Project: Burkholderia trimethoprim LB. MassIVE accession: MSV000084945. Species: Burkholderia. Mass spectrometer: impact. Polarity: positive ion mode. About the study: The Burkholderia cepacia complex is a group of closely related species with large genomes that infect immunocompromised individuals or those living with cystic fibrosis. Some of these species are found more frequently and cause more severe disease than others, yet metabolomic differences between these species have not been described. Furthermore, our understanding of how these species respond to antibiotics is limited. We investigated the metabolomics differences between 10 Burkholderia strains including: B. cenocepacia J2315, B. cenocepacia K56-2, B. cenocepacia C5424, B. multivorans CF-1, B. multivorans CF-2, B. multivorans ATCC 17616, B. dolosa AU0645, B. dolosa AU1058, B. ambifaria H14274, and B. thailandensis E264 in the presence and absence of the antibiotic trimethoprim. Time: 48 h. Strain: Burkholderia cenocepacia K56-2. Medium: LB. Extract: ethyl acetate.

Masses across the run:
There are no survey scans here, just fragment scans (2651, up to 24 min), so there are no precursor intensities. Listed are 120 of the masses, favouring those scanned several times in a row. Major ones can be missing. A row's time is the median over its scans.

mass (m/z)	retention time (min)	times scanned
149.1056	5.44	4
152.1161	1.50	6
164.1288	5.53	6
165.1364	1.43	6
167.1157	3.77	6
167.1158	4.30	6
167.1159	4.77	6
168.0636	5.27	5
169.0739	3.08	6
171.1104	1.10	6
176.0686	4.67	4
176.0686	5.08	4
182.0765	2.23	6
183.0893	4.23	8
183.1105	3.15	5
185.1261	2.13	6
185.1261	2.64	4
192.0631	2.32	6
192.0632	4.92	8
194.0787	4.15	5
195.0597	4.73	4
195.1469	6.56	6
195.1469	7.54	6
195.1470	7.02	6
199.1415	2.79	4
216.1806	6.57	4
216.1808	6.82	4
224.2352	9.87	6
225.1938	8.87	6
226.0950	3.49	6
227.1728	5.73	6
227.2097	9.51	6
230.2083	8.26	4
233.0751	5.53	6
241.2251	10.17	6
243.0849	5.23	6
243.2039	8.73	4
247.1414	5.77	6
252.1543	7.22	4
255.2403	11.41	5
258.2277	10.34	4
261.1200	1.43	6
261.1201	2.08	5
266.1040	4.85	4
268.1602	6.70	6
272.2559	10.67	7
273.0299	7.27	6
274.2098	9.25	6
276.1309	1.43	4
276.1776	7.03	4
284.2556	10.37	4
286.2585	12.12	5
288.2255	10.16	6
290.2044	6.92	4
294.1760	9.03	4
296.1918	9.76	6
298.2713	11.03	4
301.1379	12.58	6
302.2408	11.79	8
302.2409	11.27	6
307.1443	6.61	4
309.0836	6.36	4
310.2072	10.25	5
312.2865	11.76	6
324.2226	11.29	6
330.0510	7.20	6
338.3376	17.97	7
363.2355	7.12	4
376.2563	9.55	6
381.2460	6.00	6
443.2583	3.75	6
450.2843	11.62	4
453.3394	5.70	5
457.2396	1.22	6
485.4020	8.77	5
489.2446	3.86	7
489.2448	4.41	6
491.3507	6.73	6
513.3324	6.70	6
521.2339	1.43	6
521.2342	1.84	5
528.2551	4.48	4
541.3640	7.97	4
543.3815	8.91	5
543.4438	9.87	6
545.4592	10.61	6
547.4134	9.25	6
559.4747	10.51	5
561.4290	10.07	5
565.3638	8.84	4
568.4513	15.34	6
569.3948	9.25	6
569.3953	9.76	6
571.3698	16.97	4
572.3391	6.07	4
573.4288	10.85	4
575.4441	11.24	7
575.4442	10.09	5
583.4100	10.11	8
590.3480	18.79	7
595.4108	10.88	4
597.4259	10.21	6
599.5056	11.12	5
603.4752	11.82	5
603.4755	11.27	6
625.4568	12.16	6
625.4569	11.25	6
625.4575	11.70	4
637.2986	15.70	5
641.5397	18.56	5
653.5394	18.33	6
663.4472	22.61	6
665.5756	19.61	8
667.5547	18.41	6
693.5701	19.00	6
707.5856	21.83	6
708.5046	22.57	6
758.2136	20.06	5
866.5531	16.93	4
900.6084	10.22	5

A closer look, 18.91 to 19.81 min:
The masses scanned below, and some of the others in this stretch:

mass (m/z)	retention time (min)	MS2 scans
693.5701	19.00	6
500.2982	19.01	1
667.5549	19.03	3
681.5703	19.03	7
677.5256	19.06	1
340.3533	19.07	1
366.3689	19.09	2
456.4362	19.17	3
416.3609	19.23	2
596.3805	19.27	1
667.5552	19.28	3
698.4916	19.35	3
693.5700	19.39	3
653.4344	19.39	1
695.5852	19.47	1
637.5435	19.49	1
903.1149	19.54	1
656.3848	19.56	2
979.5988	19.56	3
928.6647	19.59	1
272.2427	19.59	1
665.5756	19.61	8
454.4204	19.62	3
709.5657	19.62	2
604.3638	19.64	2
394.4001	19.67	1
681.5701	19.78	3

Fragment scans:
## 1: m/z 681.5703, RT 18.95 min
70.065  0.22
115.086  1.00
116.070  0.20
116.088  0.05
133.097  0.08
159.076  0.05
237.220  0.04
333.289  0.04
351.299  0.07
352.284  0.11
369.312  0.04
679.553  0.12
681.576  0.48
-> [M+H]+ of C40H76N2O6; a weak lead is CCCCCCCCCCCCCC(CC(=O)NC(CCCN)C(=O)O)OC(=O)CC(O)CCCCCCCC1CC1CCCCCC or something close to it. Likely class: Carboxylic acids and derivatives.
Assigned peaks: 70.065: C4H8N+; 115.086: C5H11N2O+; 116.070: C5H10NO2+; 133.097: C5H13N2O2+; 159.076: C6H11N2O3+; 333.289: C21H37N2O+; 351.299: C21H39N2O2+; 352.284: C21H38NO3+; 681.576: precursor

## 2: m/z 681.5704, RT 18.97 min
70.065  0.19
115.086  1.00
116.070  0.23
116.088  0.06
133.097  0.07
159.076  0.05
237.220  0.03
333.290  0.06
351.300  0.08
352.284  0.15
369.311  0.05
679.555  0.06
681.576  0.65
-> [M+H]+ of C40H76N2O6; a weak lead is CCCCCCCCCCCCCC(CC(=O)NC(CCCN)C(=O)O)OC(=O)CC(O)CCCCCCCC1CC1CCCCCC or something close to it. Likely class: Carboxylic acids and derivatives.
Assigned peaks: 70.065: C4H8N+; 115.086: C5H11N2O+; 116.070: C5H10NO2+; 133.097: C5H13N2O2+; 159.076: C6H11N2O3+; 333.290: C21H37N2O+; 351.300: C21H39N2O2+; 352.284: C21H38NO3+; 369.311: C21H41N2O3+; 681.576: precursor

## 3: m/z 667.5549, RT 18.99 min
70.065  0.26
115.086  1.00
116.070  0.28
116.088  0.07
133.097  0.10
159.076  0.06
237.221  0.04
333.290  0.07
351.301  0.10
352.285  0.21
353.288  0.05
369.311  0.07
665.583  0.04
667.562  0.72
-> Likely formula C39H74N2O6 ([M+H]+, ion C39H75N2O6+). Likely class: Carboxylic acids and derivatives.
Assigned peaks: 70.065: C4H8N+; 115.086: C5H11N2O+; 116.070: C5H10NO2+; 133.097: C5H13N2O2+; 159.076: C6H11N2O3+; 237.221: C16H29O+; 333.290: C21H37N2O+; 351.301: C21H39N2O2+; 352.285: C21H38NO3+; 369.311: C21H41N2O3+; 667.562: precursor
Structure candidates for C39H74N2O6 [M+H]+, most likely first: 0.11 CCCCCCC=CCCCCCCCC(O)CC(=O)OC(CCCCCCCCCCCCC)CC(=O)NC(CCCN)C(=O)O (in silico); 0.89 not listed

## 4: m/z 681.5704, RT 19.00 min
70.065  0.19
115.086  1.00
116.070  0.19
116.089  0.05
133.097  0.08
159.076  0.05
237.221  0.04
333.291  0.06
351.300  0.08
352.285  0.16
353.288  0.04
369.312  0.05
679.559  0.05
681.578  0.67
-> [M+H]+ of C40H76N2O6; a weak lead is CCCCCCCCCCCCCC(CC(=O)NC(CCCN)C(=O)O)OC(=O)CC(O)CCCCCCCC1CC1CCCCCC or something close to it. Likely class: Carboxylic acids and derivatives.
Assigned peaks: 70.065: C4H8N+; 115.086: C5H11N2O+; 116.070: C5H10NO2+; 133.097: C5H13N2O2+; 159.076: C6H11N2O3+; 333.291: C21H37N2O+; 351.300: C21H39N2O2+; 352.285: C21H38NO3+; 681.578: precursor

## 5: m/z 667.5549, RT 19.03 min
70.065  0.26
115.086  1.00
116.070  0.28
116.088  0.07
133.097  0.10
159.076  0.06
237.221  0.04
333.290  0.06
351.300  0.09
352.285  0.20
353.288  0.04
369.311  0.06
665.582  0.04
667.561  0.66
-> Likely formula C39H74N2O6 ([M+H]+, ion C39H75N2O6+). Likely class: Carboxylic acids and derivatives.
Assigned peaks: 70.065: C4H8N+; 115.086: C5H11N2O+; 116.070: C5H10NO2+; 133.097: C5H13N2O2+; 159.076: C6H11N2O3+; 237.221: C16H29O+; 333.290: C21H37N2O+; 351.300: C21H39N2O2+; 352.285: C21H38NO3+; 369.311: C21H41N2O3+; 667.561: precursor
Structure candidates for C39H74N2O6 [M+H]+, most likely first: 0.11 CCCCCCC=CCCCCCCCC(O)CC(=O)OC(CCCCCCCCCCCCC)CC(=O)NC(CCCN)C(=O)O (in silico); 0.89 not listed

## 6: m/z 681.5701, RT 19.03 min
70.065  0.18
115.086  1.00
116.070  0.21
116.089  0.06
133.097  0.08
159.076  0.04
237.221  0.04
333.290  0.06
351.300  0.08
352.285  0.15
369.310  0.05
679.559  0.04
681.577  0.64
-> [M+H]+ of C40H76N2O6; a weak lead is CCCCCCCCCCCCCC(CC(=O)NC(CCCN)C(=O)O)OC(=O)CC(O)CCCCCCCC1CC1CCCCCC or something close to it. Likely class: Carboxylic acids and derivatives.
Assigned peaks: 70.065: C4H8N+; 115.086: C5H11N2O+; 116.070: C5H10NO2+; 133.097: C5H13N2O2+; 159.076: C6H11N2O3+; 333.290: C21H37N2O+; 351.300: C21H39N2O2+; 352.285: C21H38NO3+; 369.310: C21H41N2O3+; 681.577: precursor

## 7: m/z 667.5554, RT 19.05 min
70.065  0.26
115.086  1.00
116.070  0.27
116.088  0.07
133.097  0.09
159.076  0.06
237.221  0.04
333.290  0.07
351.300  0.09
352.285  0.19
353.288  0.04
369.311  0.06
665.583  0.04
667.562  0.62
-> Likely formula C39H74N2O6 ([M+H]+, ion C39H75N2O6+). Likely class: Carboxylic acids and derivatives.
Assigned peaks: 70.065: C4H8N+; 115.086: C5H11N2O+; 116.070: C5H10NO2+; 133.097: C5H13N2O2+; 159.076: C6H11N2O3+; 237.221: C16H29O+; 333.290: C21H37N2O+; 351.300: C21H39N2O2+; 352.285: C21H38NO3+; 369.311: C21H41N2O3+; 667.562: precursor
Structure candidates for C39H74N2O6 [M+H]+, most likely first: 0.11 CCCCCCC=CCCCCCCCC(O)CC(=O)OC(CCCCCCCCCCCCC)CC(=O)NC(CCCN)C(=O)O (in silico); 0.89 not listed

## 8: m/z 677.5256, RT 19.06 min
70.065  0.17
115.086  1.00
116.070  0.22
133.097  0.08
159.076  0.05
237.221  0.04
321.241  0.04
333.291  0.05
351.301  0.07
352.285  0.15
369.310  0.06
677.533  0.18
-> Fragments with one fitting formula: 116.070 C5H10NO2+, 115.086 C5H11N2O+, 70.065 C4H8N+. Often a marker: 70.065 (proline immonium); isomers are possible. Formula: undetermined. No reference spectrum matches.

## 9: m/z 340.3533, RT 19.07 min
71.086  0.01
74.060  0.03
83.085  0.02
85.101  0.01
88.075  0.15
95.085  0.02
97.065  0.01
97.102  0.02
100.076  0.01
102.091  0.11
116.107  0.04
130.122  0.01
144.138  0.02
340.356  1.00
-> [M+H]+ of C22H45NO; a weak lead is Docosanamide, CCCCCCCCCCCCCCCCCCCCCC(N)=O or something close to it. Likely class: Fatty Acyls.
Assigned peaks: 71.086: C5H11+; 74.060: C3H8NO+; 83.085: C6H11+; 85.101: C6H13+; 88.075: C4H10NO+; 95.085: C7H11+; 97.065: C6H9O+; 97.102: C7H13+; 100.076: C5H10NO+; 102.091: C5H12NO+; 116.107: C6H14NO+; 130.122: C7H16NO+; 144.138: C8H18NO+ (C14H28 lost); 340.356: precursor

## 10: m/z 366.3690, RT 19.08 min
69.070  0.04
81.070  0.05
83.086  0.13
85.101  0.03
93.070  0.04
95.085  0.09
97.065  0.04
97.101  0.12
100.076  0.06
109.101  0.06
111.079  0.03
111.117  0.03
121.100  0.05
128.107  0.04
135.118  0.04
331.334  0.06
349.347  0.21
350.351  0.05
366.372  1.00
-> A weak lead: FA 24:1 amide, C24H47NO, [M+H]+.
Assigned peaks: 69.070: C5H9+; 81.070: C6H9+; 83.086: C6H11+; 85.101: C6H13+; 93.070: C7H9+; 95.085: C7H11+; 97.065: C6H9O+; 97.101: C7H13+; 100.076: C5H10NO+; 109.101: C8H13+; 111.079: C7H11O+; 111.117: C8H15+; 121.100: C9H13+; 128.107: C7H14NO+; 135.118: C10H15+; 331.334: C24H43+ (H2O + NH3 lost); 349.347: C24H45O+ (NH3 lost); 366.372: precursor

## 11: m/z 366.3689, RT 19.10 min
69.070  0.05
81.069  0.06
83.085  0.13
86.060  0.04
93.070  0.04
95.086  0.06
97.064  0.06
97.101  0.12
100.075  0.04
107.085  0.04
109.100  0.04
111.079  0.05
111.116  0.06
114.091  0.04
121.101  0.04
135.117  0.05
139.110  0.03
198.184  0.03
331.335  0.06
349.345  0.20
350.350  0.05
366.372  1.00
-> A weak lead: FA 24:1 amide, C24H47NO, [M+H]+.
Assigned peaks: 69.070: C5H9+; 81.069: C6H9+; 83.085: C6H11+; 86.060: C4H8NO+; 93.070: C7H9+; 95.086: C7H11+; 97.064: C6H9O+; 97.101: C7H13+; 100.075: C5H10NO+; 107.085: C8H11+; 109.100: C8H13+; 111.079: C7H11O+; 111.116: C8H15+; 114.091: C6H12NO+; 121.101: C9H13+; 135.117: C10H15+; 139.110: C9H15O+; 198.184: C12H24NO+ (C12H24 lost); 331.335: C24H43+ (H2O + NH3 lost); 349.345: C24H45O+ (NH3 lost); 366.372: precursor

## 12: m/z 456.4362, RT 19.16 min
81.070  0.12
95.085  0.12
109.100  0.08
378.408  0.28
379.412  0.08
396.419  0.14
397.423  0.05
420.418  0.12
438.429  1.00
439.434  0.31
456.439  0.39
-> Probably Cer 28:0;O2, C28H57NO3, as [M+H]+.
Assigned peaks: 81.070: C6H9+; 95.085: C7H11+; 109.100: C8H13+; 378.408: C26H52N+ (C2H6O3 lost); 396.419: C26H54NO+ (C2H4O2 lost); 420.418: C28H54NO+ (2 H2O lost); 438.429: C28H56NO2+ (H2O lost); 456.439: precursor

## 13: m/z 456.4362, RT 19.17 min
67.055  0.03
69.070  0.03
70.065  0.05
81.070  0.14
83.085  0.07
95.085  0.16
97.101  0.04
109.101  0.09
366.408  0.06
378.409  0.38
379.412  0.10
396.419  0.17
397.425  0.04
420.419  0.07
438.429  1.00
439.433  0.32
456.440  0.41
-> Probably Cer 28:0;O2, C28H57NO3, as [M+H]+.
Assigned peaks: 70.065: C4H8N+; 81.070: C6H9+; 83.085: C6H11+; 95.085: C7H11+; 97.101: C7H13+; 109.101: C8H13+; 366.408: C25H52N+ (C3H6O3 lost); 378.409: C26H52N+ (C2H6O3 lost); 396.419: C26H54NO+ (C2H4O2 lost); 420.419: C28H54NO+ (2 H2O lost); 438.429: C28H56NO2+ (H2O lost); 456.440: precursor

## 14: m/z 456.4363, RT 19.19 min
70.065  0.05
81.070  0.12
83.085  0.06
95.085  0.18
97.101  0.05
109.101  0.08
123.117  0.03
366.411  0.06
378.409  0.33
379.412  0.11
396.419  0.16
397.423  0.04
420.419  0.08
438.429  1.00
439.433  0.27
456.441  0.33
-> Probably Cer 28:0;O2, C28H57NO3, as [M+H]+.
Assigned peaks: 70.065: C4H8N+; 81.070: C6H9+; 83.085: C6H11+; 95.085: C7H11+; 97.101: C7H13+; 109.101: C8H13+; 366.411: C25H52N+ (C3H6O3 lost); 378.409: C26H52N+ (C2H6O3 lost); 396.419: C26H54NO+ (C2H4O2 lost); 420.419: C28H54NO+ (2 H2O lost); 438.429: C28H56NO2+ (H2O lost); 456.441: precursor

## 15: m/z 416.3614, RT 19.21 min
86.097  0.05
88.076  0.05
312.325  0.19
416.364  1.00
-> Likely formula C25H50ClNO ([M+H]+, ion C25H51ClNO+). This scan alone may not settle the call.
Assigned peaks: 86.097: C5H12N+; 88.076: C4H10NO+; 312.325: C20H42NO+ (C5H9Cl lost); 416.364: precursor
Structure candidates for C25H50ClNO [M+H]+, most likely first: 0.17 CCCCCCCCCCCCCCCCCCCC(=O)NCCCCCCl (in silico); 0.83 not listed

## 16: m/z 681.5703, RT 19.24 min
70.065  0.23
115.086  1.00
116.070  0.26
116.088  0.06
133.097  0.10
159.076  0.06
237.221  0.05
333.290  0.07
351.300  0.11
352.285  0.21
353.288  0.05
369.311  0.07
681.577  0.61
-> [M+H]+ of C40H76N2O6; a weak lead is CCCCCCCCCCCCCC(CC(=O)NC(CCCN)C(=O)O)OC(=O)CC(O)CCCCCCCC1CC1CCCCCC or something close to it. Likely class: Carboxylic acids and derivatives.
Assigned peaks: 70.065: C4H8N+; 115.086: C5H11N2O+; 116.070: C5H10NO2+; 133.097: C5H13N2O2+; 159.076: C6H11N2O3+; 237.221: C16H29O+; 333.290: C21H37N2O+; 351.300: C21H39N2O2+; 352.285: C21H38NO3+; 369.311: C21H41N2O3+; 681.577: precursor

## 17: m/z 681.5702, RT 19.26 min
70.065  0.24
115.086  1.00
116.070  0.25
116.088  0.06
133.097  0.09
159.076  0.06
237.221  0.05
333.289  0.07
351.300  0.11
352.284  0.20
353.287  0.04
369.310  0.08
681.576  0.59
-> [M+H]+ of C40H76N2O6; a weak lead is CCCCCCCCCCCCCC(CC(=O)NC(CCCN)C(=O)O)OC(=O)CC(O)CCCCCCCC1CC1CCCCCC or something close to it. Likely class: Carboxylic acids and derivatives.
Assigned peaks: 70.065: C4H8N+; 115.086: C5H11N2O+; 116.070: C5H10NO2+; 133.097: C5H13N2O2+; 159.076: C6H11N2O3+; 237.221: C16H29O+; 333.289: C21H37N2O+; 351.300: C21H39N2O2+; 352.284: C21H38NO3+; 369.310: C21H41N2O3+; 681.576: precursor

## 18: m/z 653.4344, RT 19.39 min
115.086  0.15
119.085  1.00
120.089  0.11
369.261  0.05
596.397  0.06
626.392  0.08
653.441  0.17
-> Best ion formula, uncertain: C40H61O7+. This ion alone may not settle the call.
Assigned peaks: 119.085: C9H11+; 369.261: C21H37O5+; 653.441: precursor

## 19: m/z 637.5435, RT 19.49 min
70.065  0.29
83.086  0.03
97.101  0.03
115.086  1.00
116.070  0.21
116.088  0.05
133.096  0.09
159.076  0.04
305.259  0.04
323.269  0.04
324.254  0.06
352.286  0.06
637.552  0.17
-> Likely formula C38H72N2O5 ([M+H]+, ion C38H73N2O5+). Likely class: Carboxylic acids and derivatives.
Assigned peaks: 70.065: C4H8N+; 115.086: C5H11N2O+; 116.070: C5H10NO2+; 133.096: C5H13N2O2+; 159.076: C6H11N2O3+; 305.259: C19H33N2O+; 324.254: C19H34NO3+; 352.286: C21H38NO3+; 637.552: precursor
Structure candidates for C38H72N2O5 [M+H]+, most likely first: 0.12 CCCCCCCCC=CCCCCCCCC(=O)OC(CCCCCCC)CCCCCCC(=O)NC(CCCN)C(=O)O; 0.04 CCCCCCC=CCCCCCCCC(=O)OC(CCCCCCCC)CCCCCCCC(=O)NC(CCCN)C(=O)O; 0.04 CCCCCCCCC=CCCCCCCCC(=O)OC(CCCCCCCCCCCC)CC(=O)NC(CCCN)C(=O)O (in silico); 0.03 CCCCCCCCC=CCCCCCCCCCC(=O)OC(CCCCCC)CCCCCC(=O)NC(CCCN)C(=O)O; 0.77 not listed

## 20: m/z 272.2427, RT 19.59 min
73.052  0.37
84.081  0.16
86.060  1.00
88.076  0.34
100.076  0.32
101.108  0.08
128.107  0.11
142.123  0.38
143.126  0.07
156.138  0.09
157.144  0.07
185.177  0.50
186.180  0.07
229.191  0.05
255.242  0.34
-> Fragments with one fitting formula: 84.081 C5H10N+. Often a marker: 84.081 (lysine or pipecolate immonium); isomers are possible. Formula: undetermined. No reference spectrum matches.

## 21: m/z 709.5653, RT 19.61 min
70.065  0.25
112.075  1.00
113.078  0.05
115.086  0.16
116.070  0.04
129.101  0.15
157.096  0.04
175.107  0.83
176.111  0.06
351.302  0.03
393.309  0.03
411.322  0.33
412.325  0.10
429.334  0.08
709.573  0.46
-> Fragments with one fitting formula: 115.086 C5H11N2O+, 70.065 C4H8N+. Often a marker: 70.065 (proline immonium); isomers are possible. Formula: undetermined. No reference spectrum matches.

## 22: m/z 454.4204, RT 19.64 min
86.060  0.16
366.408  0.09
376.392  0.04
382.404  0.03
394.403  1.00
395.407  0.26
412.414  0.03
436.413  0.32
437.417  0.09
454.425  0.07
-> Likely formula C28H55NO3 ([M+H]+, ion C28H56NO3+).
Assigned peaks: 86.060: C4H8NO+; 366.408: C25H52N+ (C3H4O3 lost); 376.392: C26H50N+ (C2H6O3 lost); 394.403: C26H52NO+ (C2H4O2 lost); 436.413: C28H54NO2+ (H2O lost); 454.425: precursor
Structure candidates for C28H55NO3 [M+H]+, most likely first: 0.12 CCCCCCCCCCCCCCCCCCCCCCCC(=O)C(CO)NC(C)=O (in silico); 0.88 not listed

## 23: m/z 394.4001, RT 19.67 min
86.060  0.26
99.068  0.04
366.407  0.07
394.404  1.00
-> Likely formula C26H51NO ([M+H]+, ion C26H52NO+).
Assigned peaks: 86.060: C4H8NO+; 366.407: C25H52N+ (CO lost); 394.404: precursor
Structure candidates for C26H51NO [M+H]+, most likely first: 0.48 1-docosylpyrrolidin-2-one, CCCCCCCCCCCCCCCCCCCCCCN1CCCC1=O; 0.52 not listed

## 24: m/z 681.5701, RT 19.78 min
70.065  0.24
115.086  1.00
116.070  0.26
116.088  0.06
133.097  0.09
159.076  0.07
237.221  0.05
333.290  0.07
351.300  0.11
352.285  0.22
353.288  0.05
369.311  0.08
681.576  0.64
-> [M+H]+ of C40H76N2O6; a weak lead is CCCCCCCCCCCCCC(CC(=O)NC(CCCN)C(=O)O)OC(=O)CC(O)CCCCCCCC1CC1CCCCCC or something close to it. Likely class: Carboxylic acids and derivatives.
Assigned peaks: 70.065: C4H8N+; 115.086: C5H11N2O+; 116.070: C5H10NO2+; 133.097: C5H13N2O2+; 159.076: C6H11N2O3+; 237.221: C16H29O+; 333.290: C21H37N2O+; 351.300: C21H39N2O2+; 352.285: C21H38NO3+; 369.311: C21H41N2O3+; 681.576: precursor

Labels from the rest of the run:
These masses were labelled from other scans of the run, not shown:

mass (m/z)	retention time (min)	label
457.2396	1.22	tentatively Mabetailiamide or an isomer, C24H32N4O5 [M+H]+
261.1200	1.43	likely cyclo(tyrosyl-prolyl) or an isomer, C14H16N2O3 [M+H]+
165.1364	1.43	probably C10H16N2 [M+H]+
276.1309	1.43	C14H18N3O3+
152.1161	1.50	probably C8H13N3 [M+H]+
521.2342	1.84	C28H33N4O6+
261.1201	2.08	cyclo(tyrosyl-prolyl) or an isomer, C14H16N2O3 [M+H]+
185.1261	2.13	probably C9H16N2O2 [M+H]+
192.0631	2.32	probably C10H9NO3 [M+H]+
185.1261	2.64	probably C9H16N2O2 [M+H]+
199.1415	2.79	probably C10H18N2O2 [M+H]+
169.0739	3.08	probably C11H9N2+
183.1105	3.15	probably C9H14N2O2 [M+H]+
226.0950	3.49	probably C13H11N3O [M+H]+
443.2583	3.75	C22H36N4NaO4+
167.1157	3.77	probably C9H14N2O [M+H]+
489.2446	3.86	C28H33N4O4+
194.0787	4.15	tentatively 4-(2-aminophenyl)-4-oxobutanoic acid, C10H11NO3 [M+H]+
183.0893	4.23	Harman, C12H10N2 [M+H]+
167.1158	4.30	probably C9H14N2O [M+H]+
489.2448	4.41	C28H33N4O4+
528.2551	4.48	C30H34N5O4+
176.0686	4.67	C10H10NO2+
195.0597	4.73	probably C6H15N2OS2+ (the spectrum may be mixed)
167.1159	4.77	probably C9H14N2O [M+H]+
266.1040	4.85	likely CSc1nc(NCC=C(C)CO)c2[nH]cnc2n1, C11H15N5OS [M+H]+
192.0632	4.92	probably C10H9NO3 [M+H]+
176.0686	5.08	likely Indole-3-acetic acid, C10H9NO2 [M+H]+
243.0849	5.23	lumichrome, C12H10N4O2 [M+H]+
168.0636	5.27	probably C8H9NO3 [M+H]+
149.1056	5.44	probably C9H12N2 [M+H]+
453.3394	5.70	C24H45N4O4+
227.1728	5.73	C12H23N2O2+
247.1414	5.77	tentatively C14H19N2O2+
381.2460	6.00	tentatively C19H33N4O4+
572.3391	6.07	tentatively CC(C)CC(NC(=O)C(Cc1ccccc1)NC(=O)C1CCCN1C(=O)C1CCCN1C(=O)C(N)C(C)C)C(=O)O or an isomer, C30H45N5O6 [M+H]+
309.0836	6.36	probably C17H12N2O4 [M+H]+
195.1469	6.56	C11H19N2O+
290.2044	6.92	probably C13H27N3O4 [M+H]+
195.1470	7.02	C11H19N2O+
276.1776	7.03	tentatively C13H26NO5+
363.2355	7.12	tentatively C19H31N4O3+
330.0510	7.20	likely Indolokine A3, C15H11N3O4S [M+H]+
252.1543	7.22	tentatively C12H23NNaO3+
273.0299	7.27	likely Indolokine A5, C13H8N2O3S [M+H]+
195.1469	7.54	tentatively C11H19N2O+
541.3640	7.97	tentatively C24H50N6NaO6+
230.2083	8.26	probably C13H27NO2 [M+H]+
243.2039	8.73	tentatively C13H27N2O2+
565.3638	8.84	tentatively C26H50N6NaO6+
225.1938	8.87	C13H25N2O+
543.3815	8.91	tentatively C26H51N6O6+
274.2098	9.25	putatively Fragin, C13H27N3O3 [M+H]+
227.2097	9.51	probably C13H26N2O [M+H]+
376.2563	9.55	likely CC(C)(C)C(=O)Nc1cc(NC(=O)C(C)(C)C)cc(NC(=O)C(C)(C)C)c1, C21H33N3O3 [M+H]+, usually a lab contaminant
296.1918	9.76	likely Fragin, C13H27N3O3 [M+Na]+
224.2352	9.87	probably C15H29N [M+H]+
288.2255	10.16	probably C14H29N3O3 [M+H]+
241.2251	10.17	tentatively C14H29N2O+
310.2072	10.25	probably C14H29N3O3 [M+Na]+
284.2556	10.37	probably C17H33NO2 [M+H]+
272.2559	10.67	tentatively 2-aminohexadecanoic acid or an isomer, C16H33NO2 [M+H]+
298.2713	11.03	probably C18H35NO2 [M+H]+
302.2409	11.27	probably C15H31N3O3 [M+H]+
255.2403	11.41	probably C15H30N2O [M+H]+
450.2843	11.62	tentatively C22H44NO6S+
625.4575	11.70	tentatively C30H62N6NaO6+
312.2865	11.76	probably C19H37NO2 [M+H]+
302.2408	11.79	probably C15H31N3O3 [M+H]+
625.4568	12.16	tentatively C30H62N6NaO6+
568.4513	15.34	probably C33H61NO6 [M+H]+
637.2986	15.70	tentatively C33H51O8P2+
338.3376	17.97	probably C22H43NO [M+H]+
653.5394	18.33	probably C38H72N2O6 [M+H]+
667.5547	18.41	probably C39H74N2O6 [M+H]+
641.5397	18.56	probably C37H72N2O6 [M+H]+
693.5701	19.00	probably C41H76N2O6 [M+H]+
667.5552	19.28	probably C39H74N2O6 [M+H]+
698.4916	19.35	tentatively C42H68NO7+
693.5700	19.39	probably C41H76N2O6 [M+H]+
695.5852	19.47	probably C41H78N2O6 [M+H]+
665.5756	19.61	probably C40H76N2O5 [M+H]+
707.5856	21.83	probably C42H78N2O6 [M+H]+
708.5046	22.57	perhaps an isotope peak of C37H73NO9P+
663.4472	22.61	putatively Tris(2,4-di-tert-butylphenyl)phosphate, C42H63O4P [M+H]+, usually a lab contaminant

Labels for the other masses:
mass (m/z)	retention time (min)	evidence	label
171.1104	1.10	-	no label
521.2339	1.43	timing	probably [2M+H]+ of the molecule that gives 261.1200 (likely cyclo(tyrosyl-prolyl) or an isomer)
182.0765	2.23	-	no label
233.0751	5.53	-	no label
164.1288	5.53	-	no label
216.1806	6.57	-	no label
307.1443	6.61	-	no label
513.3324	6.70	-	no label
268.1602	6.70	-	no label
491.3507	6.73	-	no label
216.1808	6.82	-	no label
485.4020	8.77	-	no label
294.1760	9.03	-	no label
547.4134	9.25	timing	probably [2M+H]+ of the molecule that gives 274.2098 (putatively Fragin)
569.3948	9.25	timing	probably [2M+Na]+ of the molecule that gives 274.2098 (putatively Fragin)
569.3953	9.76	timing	probably [2M+Na]+ of the molecule that gives 296.1918 (likely Fragin)
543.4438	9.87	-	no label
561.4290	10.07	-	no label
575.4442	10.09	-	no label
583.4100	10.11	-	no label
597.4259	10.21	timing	probably [2M+Na]+ of the molecule that gives 288.2255 (C14H29N3O3)
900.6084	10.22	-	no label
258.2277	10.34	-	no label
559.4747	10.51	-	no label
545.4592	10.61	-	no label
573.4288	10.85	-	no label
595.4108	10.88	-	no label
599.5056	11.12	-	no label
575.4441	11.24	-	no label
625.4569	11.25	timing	probably [2M+Na]+ of the molecule that gives 302.2409 (C15H31N3O3)
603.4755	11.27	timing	probably [2M+H]+ of the molecule that gives 302.2409 (C15H31N3O3)
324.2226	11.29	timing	probably [M+Na]+ of the molecule that gives 302.2409 (C15H31N3O3)
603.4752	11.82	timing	probably [2M+H]+ of the molecule that gives 302.2408 (C15H31N3O3)
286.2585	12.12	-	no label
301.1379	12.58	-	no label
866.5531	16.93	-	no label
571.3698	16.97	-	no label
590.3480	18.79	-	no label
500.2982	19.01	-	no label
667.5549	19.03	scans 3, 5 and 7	probably C39H74N2O6 [M+H]+
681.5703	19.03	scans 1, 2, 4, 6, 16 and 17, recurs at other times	tentatively CCCCCCCCCCCCCC(CC(=O)NC(CCCN)C(=O)O)OC(=O)CC(O)CCCCCCCC1CC1CCCCCC or an isomer, C40H76N2O6 [M+H]+ (perhaps background, or a peak's tail)
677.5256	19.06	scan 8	no label
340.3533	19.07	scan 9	tentatively Docosanamide or an isomer, C22H45NO [M+H]+, usually a lab contaminant
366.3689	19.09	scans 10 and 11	tentatively FA 24:1 amide, C24H47NO [M+H]+, usually a lab contaminant
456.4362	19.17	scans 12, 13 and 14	likely Cer 28:0;O2, C28H57NO3 [M+H]+
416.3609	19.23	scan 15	probably C25H50ClNO [M+H]+
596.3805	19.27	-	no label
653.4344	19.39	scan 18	tentatively C40H61O7+
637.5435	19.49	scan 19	probably C38H72N2O5 [M+H]+
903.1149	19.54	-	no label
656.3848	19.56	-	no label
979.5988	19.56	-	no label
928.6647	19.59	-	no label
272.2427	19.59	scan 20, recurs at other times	no label (perhaps background, or a peak's tail)
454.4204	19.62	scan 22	probably C28H55NO3 [M+H]+
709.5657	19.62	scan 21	no label
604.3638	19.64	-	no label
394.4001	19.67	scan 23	probably C26H51NO [M+H]+
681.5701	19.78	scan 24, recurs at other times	tentatively CCCCCCCCCCCCCC(CC(=O)NC(CCCN)C(=O)O)OC(=O)CC(O)CCCCCCCC1CC1CCCCCC or an isomer, C40H76N2O6 [M+H]+ (perhaps background, or a peak's tail)
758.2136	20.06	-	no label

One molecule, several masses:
- At 1.43 min, 2 masses probably come from one molecule, likely cyclo(tyrosyl-prolyl) or an isomer (C14H16N2O3): 261.1200 [M+H]+ and 521.2339 [2M+H]+.
- At 9.25 min, 3 masses probably come from one molecule, putatively Fragin (C13H27N3O3): 274.2098 [M+H]+, 547.4134 [2M+H]+ and 569.3948 [2M+Na]+.
- At 9.76 min, 2 masses probably come from one molecule, likely Fragin (C13H27N3O3): 296.1918 [M+Na]+ and 569.3953 [2M+Na]+.
- At 10.16 min, 2 masses probably come from one molecule, C14H29N3O3: 288.2255 [M+H]+ and 597.4259 [2M+Na]+.
- At 11.27 min, 4 masses probably come from one molecule, C15H31N3O3: 302.2409 [M+H]+, 324.2226 [M+Na]+, 603.4755 [2M+H]+ and 625.4569 [2M+Na]+.
- At 11.79 min, 2 masses probably come from one molecule, C15H31N3O3: 302.2408 [M+H]+ and 603.4752 [2M+H]+.